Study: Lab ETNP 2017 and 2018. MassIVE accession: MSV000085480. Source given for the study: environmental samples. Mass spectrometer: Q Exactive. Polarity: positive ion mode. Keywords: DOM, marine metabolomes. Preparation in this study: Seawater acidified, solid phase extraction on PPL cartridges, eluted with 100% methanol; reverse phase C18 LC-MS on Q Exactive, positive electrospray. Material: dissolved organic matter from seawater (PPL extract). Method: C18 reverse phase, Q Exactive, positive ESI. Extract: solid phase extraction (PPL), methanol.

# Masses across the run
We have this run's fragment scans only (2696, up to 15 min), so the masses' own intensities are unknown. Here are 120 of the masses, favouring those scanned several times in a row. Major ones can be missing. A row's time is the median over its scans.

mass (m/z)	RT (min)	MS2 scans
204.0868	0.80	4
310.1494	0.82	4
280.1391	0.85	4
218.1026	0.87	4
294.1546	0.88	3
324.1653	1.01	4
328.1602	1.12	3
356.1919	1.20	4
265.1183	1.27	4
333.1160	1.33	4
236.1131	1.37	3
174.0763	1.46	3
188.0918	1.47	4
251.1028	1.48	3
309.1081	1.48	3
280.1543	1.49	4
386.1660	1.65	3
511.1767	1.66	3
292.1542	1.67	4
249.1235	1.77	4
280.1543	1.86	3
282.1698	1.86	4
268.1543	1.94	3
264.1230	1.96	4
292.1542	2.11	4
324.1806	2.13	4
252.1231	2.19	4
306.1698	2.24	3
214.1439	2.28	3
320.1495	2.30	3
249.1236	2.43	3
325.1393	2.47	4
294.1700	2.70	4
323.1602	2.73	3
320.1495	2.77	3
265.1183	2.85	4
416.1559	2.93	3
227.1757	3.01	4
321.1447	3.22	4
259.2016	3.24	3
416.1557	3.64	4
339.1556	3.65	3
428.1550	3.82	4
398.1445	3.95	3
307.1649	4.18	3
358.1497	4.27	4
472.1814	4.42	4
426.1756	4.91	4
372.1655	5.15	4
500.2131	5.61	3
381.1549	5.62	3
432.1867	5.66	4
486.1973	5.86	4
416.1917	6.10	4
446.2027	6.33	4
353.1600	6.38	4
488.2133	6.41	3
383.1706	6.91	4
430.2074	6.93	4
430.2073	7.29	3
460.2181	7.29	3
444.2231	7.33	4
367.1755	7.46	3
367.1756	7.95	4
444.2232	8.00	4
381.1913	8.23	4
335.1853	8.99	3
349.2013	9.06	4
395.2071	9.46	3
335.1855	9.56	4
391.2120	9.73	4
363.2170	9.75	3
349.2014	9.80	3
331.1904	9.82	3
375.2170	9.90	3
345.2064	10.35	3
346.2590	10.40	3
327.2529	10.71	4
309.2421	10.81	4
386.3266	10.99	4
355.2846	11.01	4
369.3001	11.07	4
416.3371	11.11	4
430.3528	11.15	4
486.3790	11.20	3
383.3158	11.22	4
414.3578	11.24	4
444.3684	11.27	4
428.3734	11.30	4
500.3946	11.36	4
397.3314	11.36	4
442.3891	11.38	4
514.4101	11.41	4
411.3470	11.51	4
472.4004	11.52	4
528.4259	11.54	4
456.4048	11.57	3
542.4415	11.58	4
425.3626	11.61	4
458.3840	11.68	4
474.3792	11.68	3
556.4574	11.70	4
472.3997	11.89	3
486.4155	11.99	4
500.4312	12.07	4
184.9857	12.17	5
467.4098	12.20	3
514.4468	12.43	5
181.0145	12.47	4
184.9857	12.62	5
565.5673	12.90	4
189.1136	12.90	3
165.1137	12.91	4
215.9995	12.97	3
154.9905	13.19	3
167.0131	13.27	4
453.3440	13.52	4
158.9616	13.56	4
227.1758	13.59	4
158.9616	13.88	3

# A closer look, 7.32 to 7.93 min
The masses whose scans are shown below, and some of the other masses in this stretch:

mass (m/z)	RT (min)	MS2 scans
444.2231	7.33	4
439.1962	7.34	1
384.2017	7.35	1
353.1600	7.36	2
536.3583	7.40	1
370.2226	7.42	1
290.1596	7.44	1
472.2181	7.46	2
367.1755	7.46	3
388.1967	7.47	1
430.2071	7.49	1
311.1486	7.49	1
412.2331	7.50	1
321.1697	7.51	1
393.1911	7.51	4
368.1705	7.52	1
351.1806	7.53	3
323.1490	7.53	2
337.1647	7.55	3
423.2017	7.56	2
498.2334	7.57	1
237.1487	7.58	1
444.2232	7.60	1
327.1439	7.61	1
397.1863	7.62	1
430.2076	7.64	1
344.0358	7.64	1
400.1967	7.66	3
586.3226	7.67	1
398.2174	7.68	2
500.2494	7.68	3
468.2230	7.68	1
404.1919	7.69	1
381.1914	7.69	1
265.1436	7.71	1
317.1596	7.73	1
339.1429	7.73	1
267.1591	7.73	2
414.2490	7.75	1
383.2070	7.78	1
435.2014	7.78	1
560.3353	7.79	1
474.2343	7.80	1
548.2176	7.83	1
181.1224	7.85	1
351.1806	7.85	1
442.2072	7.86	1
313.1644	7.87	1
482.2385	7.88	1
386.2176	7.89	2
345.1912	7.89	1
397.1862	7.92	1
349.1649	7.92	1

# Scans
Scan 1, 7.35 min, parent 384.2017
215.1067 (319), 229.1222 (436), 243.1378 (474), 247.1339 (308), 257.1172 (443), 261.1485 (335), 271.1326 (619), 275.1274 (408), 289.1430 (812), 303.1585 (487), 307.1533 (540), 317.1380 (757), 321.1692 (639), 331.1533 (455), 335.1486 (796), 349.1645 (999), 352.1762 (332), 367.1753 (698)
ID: Composition C19H30NO7+; not identified further.
Fragment ions:
- 243.1378: C16H19O2+
- 247.1339: C15H19O3+
- 257.1172: C16H17O3+
- 261.1485: C16H21O3+
- 271.1326: C17H19O3+
- 275.1274: C16H19O4+
- 289.1430: C17H21O4+
- 303.1585: C18H23O4+
- 307.1533: C17H23O5+ (loss of C2H7NO2)
- 317.1380: C18H21O5+
- 321.1692: C18H25O5+ (loss of CH5NO2)
- 331.1533: C19H23O5+ (loss of 2 H2O + NH3)
- 335.1486: C18H23O6+
- 349.1645: C19H25O6+ (loss of H2O + NH3)
- 352.1762: C18H26NO6+ (loss of CH4O)
- 367.1753: C19H27O7+ (loss of NH3)

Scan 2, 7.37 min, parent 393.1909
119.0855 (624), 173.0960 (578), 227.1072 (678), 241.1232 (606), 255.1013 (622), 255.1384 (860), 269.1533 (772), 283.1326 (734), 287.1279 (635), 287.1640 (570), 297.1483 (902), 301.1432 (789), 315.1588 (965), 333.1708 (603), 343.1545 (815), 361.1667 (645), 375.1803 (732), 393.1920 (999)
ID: Composition C21H29O7+; not identified further.
Fragment ions:
- 119.0855: C9H11+
- 173.0960: C12H13O+
- 227.1072: C15H15O2+
- 241.1232: C16H17O2+
- 255.1384: C17H19O2+
- 269.1533: C18H21O2+
- 283.1326: C18H19O3+
- 287.1279: C17H19O4+
- 287.1640: C18H23O3+
- 297.1483: C19H21O3+
- 301.1432: C18H21O4+ (loss of C3H8O3)
- 315.1588: C19H23O4+ (loss of C2H6O3)
- 333.1708: C19H25O5+ (loss of C2H4O2)
- 343.1545: C20H23O5+
- 375.1803: C21H27O6+ (loss of H2O)
- 393.1920: C21H29O7+ precursor

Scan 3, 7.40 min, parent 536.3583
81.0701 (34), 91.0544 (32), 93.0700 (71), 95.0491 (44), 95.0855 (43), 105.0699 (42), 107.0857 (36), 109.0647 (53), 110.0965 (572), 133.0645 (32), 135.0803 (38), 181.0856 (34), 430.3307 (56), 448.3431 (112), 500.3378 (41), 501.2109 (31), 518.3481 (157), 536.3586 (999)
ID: Composition C30H50NO7+; not identified further.
Fragment ions:
- 81.0701: C6H9+
- 91.0544: C7H7+
- 93.0700: C7H9+
- 95.0491: C6H7O+
- 95.0855: C7H11+
- 105.0699: C8H9+
- 107.0857: C8H11+
- 109.0647: C7H9O+
- 110.0965: C7H12N+
- 133.0645: C9H9O+
- 135.0803: C9H11O+
- 181.0856: C10H13O3+
- 430.3307: C27H44NO3+
- 448.3431: C27H46NO4+ (loss of C3H4O3)
- 500.3378: C30H46NO5+ (loss of 2 H2O)
- 518.3481: C30H48NO6+ (loss of H2O)
- 536.3586: C30H50NO7+ precursor

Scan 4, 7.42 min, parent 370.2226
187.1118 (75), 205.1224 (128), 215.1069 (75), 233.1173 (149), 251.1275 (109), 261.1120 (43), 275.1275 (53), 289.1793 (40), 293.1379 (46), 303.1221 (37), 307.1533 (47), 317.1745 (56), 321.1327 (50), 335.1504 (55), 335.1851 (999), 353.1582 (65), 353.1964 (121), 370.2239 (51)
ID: Likely formula C19H28O6 ([M+NH4]+, ion C19H32NO6+).
Fragment ions:
- 187.1118: C13H15O+
- 205.1224: C13H17O2+
- 251.1275: C14H19O4+
- 275.1275: C16H19O4+
- 289.1793: C18H25O3+
- 293.1379: C16H21O5+
- 307.1533: C17H23O5+
- 317.1745: C19H25O4+ (loss of 2 H2O + NH3)
- 335.1851: C19H27O5+ (loss of H2O + NH3)
- 353.1964: C19H29O6+ (loss of NH3)
- 370.2239: C19H32NO6+ precursor

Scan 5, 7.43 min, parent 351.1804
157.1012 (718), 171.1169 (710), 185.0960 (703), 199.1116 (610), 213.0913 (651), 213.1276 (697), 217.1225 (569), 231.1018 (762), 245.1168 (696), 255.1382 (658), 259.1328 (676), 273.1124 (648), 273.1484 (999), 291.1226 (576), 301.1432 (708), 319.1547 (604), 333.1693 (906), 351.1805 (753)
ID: Composition C19H27O6+; not identified further.
Fragment ions:
- 157.1012: C12H13+
- 171.1169: C13H15+
- 185.0960: C13H13O+
- 199.1116: C14H15O+
- 213.1276: C15H17O+
- 217.1225: C14H17O2+
- 231.1018: C14H15O3+
- 245.1168: C15H17O3+
- 255.1382: C17H19O2+
- 259.1328: C16H19O3+ (loss of C3H8O3)
- 273.1124: C16H17O4+
- 273.1484: C17H21O3+ (loss of C2H6O3)
- 291.1226: C16H19O5+ (loss of C3H8O)
- 301.1432: C18H21O4+
- 319.1547: C18H23O5+ (loss of CH4O)
- 333.1693: C19H25O5+ (loss of H2O)
- 351.1805: C19H27O6+ precursor

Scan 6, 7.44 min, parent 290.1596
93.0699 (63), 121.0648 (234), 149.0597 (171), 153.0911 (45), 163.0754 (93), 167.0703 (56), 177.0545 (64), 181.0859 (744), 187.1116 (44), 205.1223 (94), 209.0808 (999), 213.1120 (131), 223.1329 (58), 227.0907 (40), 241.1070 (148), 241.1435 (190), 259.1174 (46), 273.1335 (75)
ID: Likely formula C13H20O6 ([M+NH4]+, ion C13H24NO6+).
Possible structures for C13H20O6 [M+NH4]+ (probability):
- trimethyl hept-4-ene-1,1,7-tricarboxylate, COC(=O)CCC=CCCC(C(=O)OC)C(=O)OC 0.11
- C=C(C(=O)OC)C(CCCCC(=O)OC)C(=O)OC (in silico) 0.03
- other 0.86
Fragment ions:
- 93.0699: C7H9+
- 121.0648: C8H9O+
- 149.0597: C9H9O2+
- 153.0911: C9H13O2+
- 163.0754: C10H11O2+
- 177.0545: C10H9O3+
- 181.0859: C10H13O3+
- 209.0808: C11H13O4+
- 213.1120: C11H17O4+ (loss of C2H7NO2)
- 241.1070: C12H17O5+
- 259.1174: C12H19O6+ (loss of CH5N)
- 273.1335: C13H21O6+ (loss of NH3)

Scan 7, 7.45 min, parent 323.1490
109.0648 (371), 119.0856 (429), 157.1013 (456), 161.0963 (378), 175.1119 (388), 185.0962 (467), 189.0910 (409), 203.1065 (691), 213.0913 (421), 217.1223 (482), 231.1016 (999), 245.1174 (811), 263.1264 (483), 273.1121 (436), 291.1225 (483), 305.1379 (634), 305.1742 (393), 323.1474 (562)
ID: Composition C17H23O6+; not identified further.
Fragment ions:
- 109.0648: C7H9O+
- 119.0856: C9H11+
- 157.1013: C12H13+
- 161.0963: C11H13O+
- 175.1119: C12H15O+
- 185.0962: C13H13O+
- 189.0910: C12H13O2+
- 203.1065: C13H15O2+
- 213.0913: C14H13O2+
- 217.1223: C14H17O2+
- 231.1016: C14H15O3+ (loss of C3H8O3)
- 245.1174: C15H17O3+ (loss of C2H6O3)
- 273.1121: C16H17O4+
- 291.1225: C16H19O5+ (loss of CH4O)
- 305.1379: C17H21O5+ (loss of H2O)
- 323.1474: C17H23O6+ precursor

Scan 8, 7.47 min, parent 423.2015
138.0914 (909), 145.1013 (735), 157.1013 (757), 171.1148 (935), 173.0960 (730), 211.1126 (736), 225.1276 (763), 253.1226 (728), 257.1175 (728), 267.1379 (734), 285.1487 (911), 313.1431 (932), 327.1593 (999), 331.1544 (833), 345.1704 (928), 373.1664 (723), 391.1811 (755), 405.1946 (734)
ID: Likely formula C22H30O8 ([M+H]+, ion C22H31O8+).
Fragment ions:
- 145.1013: C11H13+
- 157.1013: C12H13+
- 173.0960: C12H13O+
- 211.1126: C15H15O+
- 225.1276: C16H17O+
- 257.1175: C16H17O3+
- 285.1487: C18H21O3+
- 313.1431: C19H21O4+
- 327.1593: C20H23O4+
- 331.1544: C19H23O5+ (loss of C3H8O3)
- 345.1704: C20H25O5+ (loss of C2H6O3)

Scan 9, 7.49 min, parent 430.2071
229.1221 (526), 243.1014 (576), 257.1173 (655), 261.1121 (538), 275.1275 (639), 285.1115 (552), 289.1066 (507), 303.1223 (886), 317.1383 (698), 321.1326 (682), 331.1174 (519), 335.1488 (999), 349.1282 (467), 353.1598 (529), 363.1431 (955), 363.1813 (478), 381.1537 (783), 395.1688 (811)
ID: Likely formula C20H28O9 ([M+NH4]+, ion C20H32NO9+).
Fragment ions:
- 229.1221: C15H17O2+
- 285.1115: C17H17O4+
- 303.1223: C17H19O5+
- 317.1383: C18H21O5+
- 321.1326: C17H21O6+
- 331.1174: C18H19O6+
- 335.1488: C18H23O6+
- 349.1282: C18H21O7+
- 353.1598: C18H25O7+ (loss of C2H7NO2)
- 363.1431: C19H23O7+
- 381.1537: C19H25O8+
- 395.1688: C20H27O8+ (loss of H2O + NH3)

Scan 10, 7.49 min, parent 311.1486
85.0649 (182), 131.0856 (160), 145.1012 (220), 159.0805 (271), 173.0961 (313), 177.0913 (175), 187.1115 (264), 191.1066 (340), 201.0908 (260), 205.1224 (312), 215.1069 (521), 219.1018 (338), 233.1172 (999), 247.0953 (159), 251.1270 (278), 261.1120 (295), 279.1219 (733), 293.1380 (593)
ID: Composition C16H23O6+; not identified further.
Fragment ions:
- 85.0649: C5H9O+
- 131.0856: C10H11+
- 145.1012: C11H13+
- 159.0805: C11H11O+
- 173.0961: C12H13O+
- 177.0913: C11H13O2+
- 187.1115: C13H15O+
- 191.1066: C12H15O2+
- 201.0908: C13H13O2+
- 205.1224: C13H17O2+
- 215.1069: C14H15O2+
- 219.1018: C13H15O3+ (loss of C3H8O3)
- 233.1172: C14H17O3+ (loss of C2H6O3)
- 251.1270: C14H19O4+ (loss of C2H4O2)
- 261.1120: C15H17O4+
- 279.1219: C15H19O5+ (loss of CH4O)
- 293.1380: C16H21O5+ (loss of H2O)

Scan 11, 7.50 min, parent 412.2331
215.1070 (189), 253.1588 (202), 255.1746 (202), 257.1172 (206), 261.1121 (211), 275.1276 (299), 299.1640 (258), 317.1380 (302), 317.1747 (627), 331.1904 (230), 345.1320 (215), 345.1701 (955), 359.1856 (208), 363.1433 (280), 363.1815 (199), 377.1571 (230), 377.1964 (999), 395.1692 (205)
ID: Likely formula C21H30O7 ([M+NH4]+, ion C21H34NO7+).
Fragment ions:
- 215.1070: C14H15O2+
- 253.1588: C18H21O+
- 255.1746: C18H23O+
- 299.1640: C19H23O3+
- 317.1380: C18H21O5+
- 317.1747: C19H25O4+
- 331.1904: C20H27O4+
- 345.1701: C20H25O5+
- 359.1856: C21H27O5+ (loss of 2 H2O + NH3)
- 363.1815: C20H27O6+
- 377.1964: C21H29O6+ (loss of H2O + NH3)

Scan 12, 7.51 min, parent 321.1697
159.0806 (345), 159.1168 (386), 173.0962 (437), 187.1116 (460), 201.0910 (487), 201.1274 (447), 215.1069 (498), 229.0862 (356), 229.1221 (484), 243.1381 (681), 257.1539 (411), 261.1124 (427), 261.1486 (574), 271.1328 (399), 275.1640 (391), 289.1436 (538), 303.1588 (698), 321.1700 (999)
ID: Composition C18H25O5+; not identified further.
Fragment ions:
- 159.0806: C11H11O+
- 159.1168: C12H15+
- 173.0962: C12H13O+
- 187.1116: C13H15O+
- 201.0910: C13H13O2+
- 201.1274: C14H17O+
- 215.1069: C14H15O2+
- 229.1221: C15H17O2+ (loss of C3H8O3)
- 243.1381: C16H19O2+ (loss of C2H6O3)
- 257.1539: C17H21O2+ (loss of CH2O2 + H2O)
- 261.1124: C15H17O4+ (loss of C3H8O)
- 261.1486: C16H21O3+ (loss of C2H4O2)
- 271.1328: C17H19O3+
- 275.1640: C17H23O3+ (loss of CH2O2)
- 289.1436: C17H21O4+ (loss of CH4O)
- 303.1588: C18H23O4+ (loss of H2O)
- 321.1700: C18H25O5+ precursor

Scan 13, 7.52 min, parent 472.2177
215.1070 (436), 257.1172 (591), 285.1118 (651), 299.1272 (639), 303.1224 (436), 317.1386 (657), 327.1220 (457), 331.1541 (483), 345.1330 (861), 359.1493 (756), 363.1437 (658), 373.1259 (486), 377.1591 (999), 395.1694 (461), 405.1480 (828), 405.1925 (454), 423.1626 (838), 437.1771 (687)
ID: Composition C22H34NO10+; not identified further.
Fragment ions:
- 215.1070: C14H15O2+
- 257.1172: C16H17O3+
- 327.1220: C19H19O5+
- 331.1541: C19H23O5+
- 345.1330: C19H21O6+
- 359.1493: C20H23O6+
- 363.1437: C19H23O7+
- 377.1591: C20H25O7+
- 395.1694: C20H27O8+ (loss of C2H7NO2)

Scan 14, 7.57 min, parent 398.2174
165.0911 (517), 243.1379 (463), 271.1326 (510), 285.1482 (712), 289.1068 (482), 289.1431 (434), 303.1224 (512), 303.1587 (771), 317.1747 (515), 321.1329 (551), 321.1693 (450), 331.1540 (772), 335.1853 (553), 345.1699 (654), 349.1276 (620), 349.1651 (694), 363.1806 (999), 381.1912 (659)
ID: Likely formula C20H28O7 ([M+NH4]+, ion C20H32NO7+).
Fragment ions:
- 165.0911: C10H13O2+
- 271.1326: C17H19O3+
- 285.1482: C18H21O3+
- 289.1431: C17H21O4+
- 303.1224: C17H19O5+
- 303.1587: C18H23O4+
- 317.1747: C19H25O4+
- 321.1329: C17H21O6+
- 321.1693: C18H25O5+ (loss of C2H7NO2)
- 331.1540: C19H23O5+
- 335.1853: C19H27O5+ (loss of CH5NO2)
- 345.1699: C20H25O5+ (loss of 2 H2O + NH3)
- 349.1651: C19H25O6+
- 363.1806: C20H27O6+ (loss of H2O + NH3)
- 381.1912: C20H29O7+ (loss of NH3)

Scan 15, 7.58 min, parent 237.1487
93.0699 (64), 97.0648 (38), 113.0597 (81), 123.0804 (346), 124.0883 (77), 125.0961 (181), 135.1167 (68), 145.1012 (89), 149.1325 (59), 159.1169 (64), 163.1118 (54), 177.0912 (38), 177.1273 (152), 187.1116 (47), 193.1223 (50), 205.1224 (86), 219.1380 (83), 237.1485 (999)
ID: Composition C14H21O3+; not identified further.
Fragment ions:
- 93.0699: C7H9+
- 97.0648: C6H9O+
- 113.0597: C6H9O2+
- 123.0804: C8H11O+
- 125.0961: C8H13O+
- 135.1167: C10H15+
- 145.1012: C11H13+ (loss of C3H8O3)
- 149.1325: C11H17+ (loss of C3H4O3)
- 159.1169: C12H15+ (loss of C2H6O3)
- 163.1118: C11H15O+ (loss of C3H6O2)
- 177.0912: C11H13O2+ (loss of C3H8O)
- 177.1273: C12H17O+ (loss of C2H4O2)
- 187.1116: C13H15O+
- 193.1223: C12H17O2+ (loss of C2H4O)
- 205.1224: C13H17O2+ (loss of CH4O)
- 219.1380: C14H19O2+ (loss of H2O)
- 237.1485: C14H21O3+ precursor

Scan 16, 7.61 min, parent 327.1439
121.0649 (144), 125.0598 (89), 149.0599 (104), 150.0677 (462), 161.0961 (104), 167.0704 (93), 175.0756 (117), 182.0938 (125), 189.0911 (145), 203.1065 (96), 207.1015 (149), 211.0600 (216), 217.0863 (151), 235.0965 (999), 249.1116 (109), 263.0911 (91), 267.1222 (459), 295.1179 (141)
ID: Likely formula C16H22O7 ([M+H]+, ion C16H23O7+).
Fragment ions:
- 121.0649: C8H9O+
- 125.0598: C7H9O2+
- 149.0599: C9H9O2+
- 150.0677: C9H10O2+•
- 161.0961: C11H13O+
- 167.0704: C9H11O3+
- 175.0756: C11H11O2+
- 182.0938: C10H14O3+•
- 189.0911: C12H13O2+
- 203.1065: C13H15O2+
- 207.1015: C12H15O3+
- 211.0600: C10H11O5+
- 217.0863: C13H13O3+
- 235.0965: C13H15O4+ (loss of C3H8O3)
- 249.1116: C14H17O4+ (loss of C2H6O3)
- 263.0911: C14H15O5+
- 267.1222: C14H19O5+ (loss of C2H4O2)
- 295.1179: C15H19O6+ (loss of CH4O)

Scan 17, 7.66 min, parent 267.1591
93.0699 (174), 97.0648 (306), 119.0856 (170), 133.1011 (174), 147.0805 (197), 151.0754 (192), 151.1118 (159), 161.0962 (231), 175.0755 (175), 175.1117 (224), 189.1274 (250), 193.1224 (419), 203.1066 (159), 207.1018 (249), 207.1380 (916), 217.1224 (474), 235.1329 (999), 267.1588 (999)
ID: Composition C15H23O4+; not identified further.
Fragment ions:
- 93.0699: C7H9+
- 97.0648: C6H9O+
- 119.0856: C9H11+
- 133.1011: C10H13+
- 147.0805: C10H11O+
- 151.0754: C9H11O2+
- 151.1118: C10H15O+
- 161.0962: C11H13O+
- 175.1117: C12H15O+ (loss of C3H8O3)
- 189.1274: C13H17O+ (loss of C2H6O3)
- 193.1224: C12H17O2+ (loss of C3H6O2)
- 203.1066: C13H15O2+
- 207.1018: C12H15O3+ (loss of C3H8O)
- 207.1380: C13H19O2+ (loss of C2H4O2)
- 217.1224: C14H17O2+
- 235.1329: C14H19O3+ (loss of CH4O)
- 267.1588: C15H23O4+ precursor

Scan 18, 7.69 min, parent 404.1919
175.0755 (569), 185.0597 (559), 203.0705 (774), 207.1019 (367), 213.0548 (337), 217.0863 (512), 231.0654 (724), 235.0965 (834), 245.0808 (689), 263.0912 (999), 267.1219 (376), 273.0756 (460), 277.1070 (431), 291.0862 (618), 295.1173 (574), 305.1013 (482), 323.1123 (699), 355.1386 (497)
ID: Reads as calcium adduct ion (CaC12H34N3O9+).

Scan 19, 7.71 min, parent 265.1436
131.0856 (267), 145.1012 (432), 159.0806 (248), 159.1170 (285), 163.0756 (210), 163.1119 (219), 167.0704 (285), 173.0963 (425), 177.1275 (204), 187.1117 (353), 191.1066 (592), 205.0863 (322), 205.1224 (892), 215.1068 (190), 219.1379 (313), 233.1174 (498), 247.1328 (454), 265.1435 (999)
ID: Composition C15H21O4+; not identified further.
Fragment ions:
- 131.0856: C10H11+
- 145.1012: C11H13+
- 159.0806: C11H11O+
- 159.1170: C12H15+
- 163.0756: C10H11O2+
- 163.1119: C11H15O+
- 167.0704: C9H11O3+ (loss of C6H10O)
- 173.0963: C12H13O+ (loss of C3H8O3)
- 177.1275: C12H17O+ (loss of C3H4O3)
- 187.1117: C13H15O+ (loss of C2H6O3)
- 191.1066: C12H15O2+ (loss of C3H6O2)
- 205.0863: C12H13O3+ (loss of C3H8O)
- 205.1224: C13H17O2+ (loss of C2H4O2)
- 215.1068: C14H15O2+
- 219.1379: C14H19O2+ (loss of CH2O2)
- 233.1174: C14H17O3+ (loss of CH4O)
- 247.1328: C15H19O3+ (loss of H2O)
- 265.1435: C15H21O4+ precursor

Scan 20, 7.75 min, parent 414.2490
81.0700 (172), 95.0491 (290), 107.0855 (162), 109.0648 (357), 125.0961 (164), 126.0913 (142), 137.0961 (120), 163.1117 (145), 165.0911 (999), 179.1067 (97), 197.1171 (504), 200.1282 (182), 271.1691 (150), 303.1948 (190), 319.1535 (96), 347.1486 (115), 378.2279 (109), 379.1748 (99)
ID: Likely formula C21H35NO7 ([M+H]+, ion C21H36NO7+).
Fragment ions:
- 81.0700: C6H9+
- 95.0491: C6H7O+
- 107.0855: C8H11+
- 109.0648: C7H9O+
- 125.0961: C8H13O+
- 126.0913: C7H12NO+
- 137.0961: C9H13O+
- 163.1117: C11H15O+
- 165.0911: C10H13O2+
- 179.1067: C11H15O2+
- 197.1171: C11H17O3+
- 200.1282: C10H18NO3+
- 271.1691: C18H23O2+
- 303.1948: C19H27O3+
- 319.1535: C18H23O5+
- 378.2279: C21H32NO5+ (loss of 2 H2O)

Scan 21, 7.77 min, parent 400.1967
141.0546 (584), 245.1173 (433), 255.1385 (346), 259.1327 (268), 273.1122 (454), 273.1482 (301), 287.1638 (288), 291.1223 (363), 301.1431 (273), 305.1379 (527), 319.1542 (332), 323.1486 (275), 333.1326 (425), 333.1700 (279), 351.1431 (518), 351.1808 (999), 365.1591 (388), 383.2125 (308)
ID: Likely formula C19H26O8 ([M+NH4]+, ion C19H30NO8+).
Fragment ions:
- 141.0546: C7H9O3+
- 255.1385: C17H19O2+
- 259.1327: C16H19O3+
- 273.1122: C16H17O4+
- 273.1482: C17H21O3+
- 287.1638: C18H23O3+
- 291.1223: C16H19O5+
- 301.1431: C18H21O4+
- 305.1379: C17H21O5+
- 319.1542: C18H23O5+
- 323.1486: C17H23O6+ (loss of C2H7NO2)
- 333.1326: C18H21O6+
- 351.1431: C18H23O7+
- 365.1591: C19H25O7+ (loss of H2O + NH3)

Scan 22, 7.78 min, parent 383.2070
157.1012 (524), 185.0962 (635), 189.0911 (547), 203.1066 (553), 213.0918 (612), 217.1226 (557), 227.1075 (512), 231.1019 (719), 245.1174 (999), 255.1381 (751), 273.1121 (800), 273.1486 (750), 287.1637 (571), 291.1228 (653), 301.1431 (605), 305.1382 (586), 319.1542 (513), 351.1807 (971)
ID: Likely formula C20H30O7 ([M+H]+, ion C20H31O7+).
Fragment ions:
- 157.1012: C12H13+
- 185.0962: C13H13O+
- 189.0911: C12H13O2+
- 203.1066: C13H15O2+
- 217.1226: C14H17O2+
- 255.1381: C17H19O2+
- 273.1486: C17H21O3+
- 287.1637: C18H23O3+
- 301.1431: C18H21O4+
- 305.1382: C17H21O5+
- 319.1542: C18H23O5+
- 351.1807: C19H27O6+ (loss of CH4O)

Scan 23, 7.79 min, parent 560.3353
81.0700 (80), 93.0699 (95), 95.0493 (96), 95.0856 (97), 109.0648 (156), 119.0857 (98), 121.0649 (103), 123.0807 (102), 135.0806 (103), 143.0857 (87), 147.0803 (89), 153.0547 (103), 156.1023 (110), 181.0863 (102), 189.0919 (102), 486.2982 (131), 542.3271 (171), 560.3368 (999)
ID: Small ions: 156.1023 C8H14NO2+, 153.0547 C8H9O3+, 143.0857 C11H11+, 135.0806 C9H11O+, 123.0807 C8H11O+, 121.0649 C8H9O+, 119.0857 C9H11+, 109.0648 C7H9O+, 95.0856 C7H11+, 95.0493 C6H7O+, 93.0699 C7H9+, 81.0700 C6H9+. No confident formula. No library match.

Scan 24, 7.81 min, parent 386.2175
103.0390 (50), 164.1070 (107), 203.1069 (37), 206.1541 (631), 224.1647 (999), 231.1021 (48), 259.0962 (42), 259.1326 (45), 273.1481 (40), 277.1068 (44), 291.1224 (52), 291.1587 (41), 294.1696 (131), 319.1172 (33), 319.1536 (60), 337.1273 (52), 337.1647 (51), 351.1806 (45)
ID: Likely formula C19H31NO7 ([M+H]+, ion C19H32NO7+).
Fragment ions:
- 103.0390: C4H7O3+
- 164.1070: C10H14NO+
- 206.1541: C13H20NO+
- 224.1647: C13H22NO2+
- 259.1326: C16H19O3+
- 273.1481: C17H21O3+
- 291.1224: C16H19O5+
- 291.1587: C17H23O4+
- 294.1696: C16H24NO4+ (loss of C3H8O3)
- 319.1536: C18H23O5+
- 337.1647: C18H25O6+
- 351.1806: C19H27O6+ (loss of H2O + NH3)

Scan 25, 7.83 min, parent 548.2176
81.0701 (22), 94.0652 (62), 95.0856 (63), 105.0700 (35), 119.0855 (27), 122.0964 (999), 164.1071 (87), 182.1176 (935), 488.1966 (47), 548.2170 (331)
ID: Ranked ion formulas (unconfirmed): C20H38NO16+, score 0.55; C24H40NO9P2+, score 0.35. Assuming C20H38NO16+: fragment formulas: 488.1966 C18H34NO14+, 182.1176 C10H16NO2+, 164.1071 C10H14NO+, 95.0856 C7H11+. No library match.

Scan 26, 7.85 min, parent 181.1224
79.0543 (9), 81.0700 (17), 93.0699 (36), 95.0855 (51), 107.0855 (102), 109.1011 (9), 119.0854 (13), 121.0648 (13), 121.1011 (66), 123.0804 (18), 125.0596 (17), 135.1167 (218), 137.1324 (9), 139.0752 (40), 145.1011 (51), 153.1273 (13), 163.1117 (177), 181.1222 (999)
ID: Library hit: Dihydroactinidiolide; C11H16O2; [M+H]+; CC1(C)CCCC2(C)OC(=O)C=C12. Belongs to Organoheterocyclic compounds > Benzofurans.
Fragment ions:
- 81.0700: C6H9+
- 93.0699: C7H9+ (loss of C4H8O2)
- 95.0855: C7H11+ (loss of C4H6O2)
- 107.0855: C8H11+ (loss of C3H6O2)
- 109.1011: C8H13+ (loss of C3H4O2)
- 119.0854: C9H11+ (loss of C2H6O2)
- 121.1011: C9H13+ (loss of C2H4O2)
- 123.0804: C8H11O+ (loss of C3H6O)
- 125.0596: C7H9O2+ (loss of C4H8)
- 135.1167: C10H15+ (loss of CH2O2)
- 137.1324: C10H17+ (loss of CO2)
- 139.0752: C8H11O2+ (loss of C3H6)
- 145.1011: C11H13+ (loss of 2 H2O)
- 153.1273: C10H17O+ (loss of CO)
- 163.1117: C11H15O+ (loss of H2O)
- 181.1222: C11H17O2+ precursor

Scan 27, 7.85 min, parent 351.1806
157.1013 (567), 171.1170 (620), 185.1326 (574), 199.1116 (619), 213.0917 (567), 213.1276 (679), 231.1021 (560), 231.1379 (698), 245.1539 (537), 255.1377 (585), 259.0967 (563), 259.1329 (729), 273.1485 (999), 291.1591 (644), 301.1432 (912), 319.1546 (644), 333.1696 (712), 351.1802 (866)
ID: Composition C19H27O6+; not identified further.
Fragment ions:
- 157.1013: C12H13+
- 171.1170: C13H15+
- 185.1326: C14H17+
- 199.1116: C14H15O+
- 213.1276: C15H17O+
- 231.1021: C14H15O3+
- 231.1379: C15H19O2+
- 245.1539: C16H21O2+
- 255.1377: C17H19O2+
- 259.1329: C16H19O3+ (loss of C3H8O3)
- 273.1485: C17H21O3+ (loss of C2H6O3)
- 291.1591: C17H23O4+ (loss of C2H4O2)
- 301.1432: C18H21O4+
- 319.1546: C18H23O5+ (loss of CH4O)
- 333.1696: C19H25O5+ (loss of H2O)
- 351.1802: C19H27O6+ precursor

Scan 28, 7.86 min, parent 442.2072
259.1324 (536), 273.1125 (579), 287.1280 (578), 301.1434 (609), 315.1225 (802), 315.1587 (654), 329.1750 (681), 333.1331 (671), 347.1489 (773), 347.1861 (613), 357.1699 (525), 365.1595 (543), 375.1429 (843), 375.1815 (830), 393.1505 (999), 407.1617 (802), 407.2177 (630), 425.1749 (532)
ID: Likely formula C21H28O9 ([M+NH4]+, ion C21H32NO9+).
Fragment ions:
- 259.1324: C16H19O3+
- 301.1434: C18H21O4+
- 315.1225: C18H19O5+
- 315.1587: C19H23O4+
- 329.1750: C20H25O4+
- 333.1331: C18H21O6+
- 347.1489: C19H23O6+
- 347.1861: C20H27O5+ (loss of CH5NO4)
- 365.1595: C19H25O7+ (loss of C2H7NO2)
- 375.1429: C20H23O7+

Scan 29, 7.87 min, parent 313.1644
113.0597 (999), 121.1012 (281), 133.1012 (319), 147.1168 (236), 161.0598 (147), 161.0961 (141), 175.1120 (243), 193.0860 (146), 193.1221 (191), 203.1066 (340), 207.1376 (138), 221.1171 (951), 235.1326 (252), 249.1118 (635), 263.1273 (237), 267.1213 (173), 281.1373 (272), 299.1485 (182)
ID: Likely formula C16H24O6 ([M+H]+, ion C16H25O6+).
Fragment ions:
- 113.0597: C6H9O2+
- 121.1012: C9H13+
- 133.1012: C10H13+
- 147.1168: C11H15+
- 161.0598: C10H9O2+
- 161.0961: C11H13O+
- 175.1120: C12H15O+
- 193.0860: C11H13O3+
- 193.1221: C12H17O2+
- 203.1066: C13H15O2+
- 207.1376: C13H19O2+
- 221.1171: C13H17O3+ (loss of C3H8O3)
- 235.1326: C14H19O3+ (loss of C2H6O3)
- 249.1118: C14H17O4+
- 263.1273: C15H19O4+
- 281.1373: C15H21O5+ (loss of CH4O)
- 299.1485: C15H23O6+ (loss of CH2)

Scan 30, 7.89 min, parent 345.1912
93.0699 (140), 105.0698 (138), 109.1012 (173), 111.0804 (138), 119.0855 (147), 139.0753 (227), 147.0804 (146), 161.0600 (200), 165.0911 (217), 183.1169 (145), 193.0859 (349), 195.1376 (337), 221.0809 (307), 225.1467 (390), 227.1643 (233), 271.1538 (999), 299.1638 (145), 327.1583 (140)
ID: Likely formula C17H28O7 ([M+H]+, ion C17H29O7+). A better scan would help confirm this.
Fragment ions:
- 93.0699: C7H9+
- 105.0698: C8H9+
- 109.1012: C8H13+
- 111.0804: C7H11O+
- 119.0855: C9H11+
- 139.0753: C8H11O2+
- 147.0804: C10H11O+
- 161.0600: C10H9O2+
- 165.0911: C10H13O2+
- 183.1169: C14H15+
- 195.1376: C12H19O2+
- 227.1643: C13H23O3+
- 271.1538: C14H23O5+ (loss of C3H6O2)

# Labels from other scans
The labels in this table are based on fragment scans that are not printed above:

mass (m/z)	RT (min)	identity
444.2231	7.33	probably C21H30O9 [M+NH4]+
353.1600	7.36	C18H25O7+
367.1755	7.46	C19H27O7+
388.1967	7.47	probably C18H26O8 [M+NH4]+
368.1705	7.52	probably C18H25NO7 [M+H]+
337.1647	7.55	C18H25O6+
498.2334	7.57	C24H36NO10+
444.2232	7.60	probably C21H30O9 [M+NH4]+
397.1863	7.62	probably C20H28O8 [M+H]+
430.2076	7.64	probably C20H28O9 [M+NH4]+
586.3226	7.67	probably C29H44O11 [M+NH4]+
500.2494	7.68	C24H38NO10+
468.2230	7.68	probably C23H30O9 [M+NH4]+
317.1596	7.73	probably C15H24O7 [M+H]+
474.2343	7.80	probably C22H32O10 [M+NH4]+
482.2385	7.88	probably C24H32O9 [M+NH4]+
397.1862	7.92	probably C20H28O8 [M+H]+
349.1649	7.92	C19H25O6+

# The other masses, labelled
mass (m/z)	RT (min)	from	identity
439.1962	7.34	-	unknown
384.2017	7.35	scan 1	C19H30NO7+
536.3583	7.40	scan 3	C30H50NO7+
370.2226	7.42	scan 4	probably C19H28O6 [M+NH4]+
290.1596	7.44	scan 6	probably C13H20O6 [M+NH4]+
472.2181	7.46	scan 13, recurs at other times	C22H34NO10+ (perhaps background, or a peak's tail)
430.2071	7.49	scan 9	probably C20H28O9 [M+NH4]+
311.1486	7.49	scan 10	C16H23O6+
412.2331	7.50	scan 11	probably C21H30O7 [M+NH4]+
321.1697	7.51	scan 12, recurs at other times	C18H25O5+ (perhaps background, or a peak's tail)
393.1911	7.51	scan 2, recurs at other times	C21H29O7+ (perhaps background, or a peak's tail)
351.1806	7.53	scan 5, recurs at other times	C19H27O6+ (perhaps background, or a peak's tail)
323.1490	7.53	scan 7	C17H23O6+
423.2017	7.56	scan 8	probably C22H30O8 [M+H]+
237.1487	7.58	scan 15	C14H21O3+
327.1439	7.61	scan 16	probably C16H22O7 [M+H]+
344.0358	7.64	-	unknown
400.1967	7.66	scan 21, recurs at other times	probably C19H26O8 [M+NH4]+ (perhaps background, or a peak's tail)
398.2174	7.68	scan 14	probably C20H28O7 [M+NH4]+
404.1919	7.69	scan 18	probably a calcium adduct ion
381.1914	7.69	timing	probably [M+H]+ of the molecule that gives 398.2174 (C20H28O7)
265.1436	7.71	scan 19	C15H21O4+
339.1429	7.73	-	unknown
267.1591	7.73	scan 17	C15H23O4+
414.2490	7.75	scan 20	probably C21H35NO7 [M+H]+
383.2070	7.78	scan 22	probably C20H30O7 [M+H]+
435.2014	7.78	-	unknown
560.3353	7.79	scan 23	unknown
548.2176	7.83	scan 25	unknown
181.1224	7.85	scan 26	putatively Dihydroactinidiolide, C11H16O2 [M+H]+
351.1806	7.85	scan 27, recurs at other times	C19H27O6+ (perhaps background, or a peak's tail)
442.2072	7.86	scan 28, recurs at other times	probably C21H28O9 [M+NH4]+ (perhaps background, or a peak's tail)
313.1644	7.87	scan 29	probably C16H24O6 [M+H]+
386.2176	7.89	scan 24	probably C19H31NO7 [M+H]+
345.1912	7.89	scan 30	probably C17H28O7 [M+H]+

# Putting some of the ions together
- At 7.68 min, 2 masses probably come from one molecule, C20H28O7: 398.2174 [M+NH4]+ and 381.1914 [M+H]+.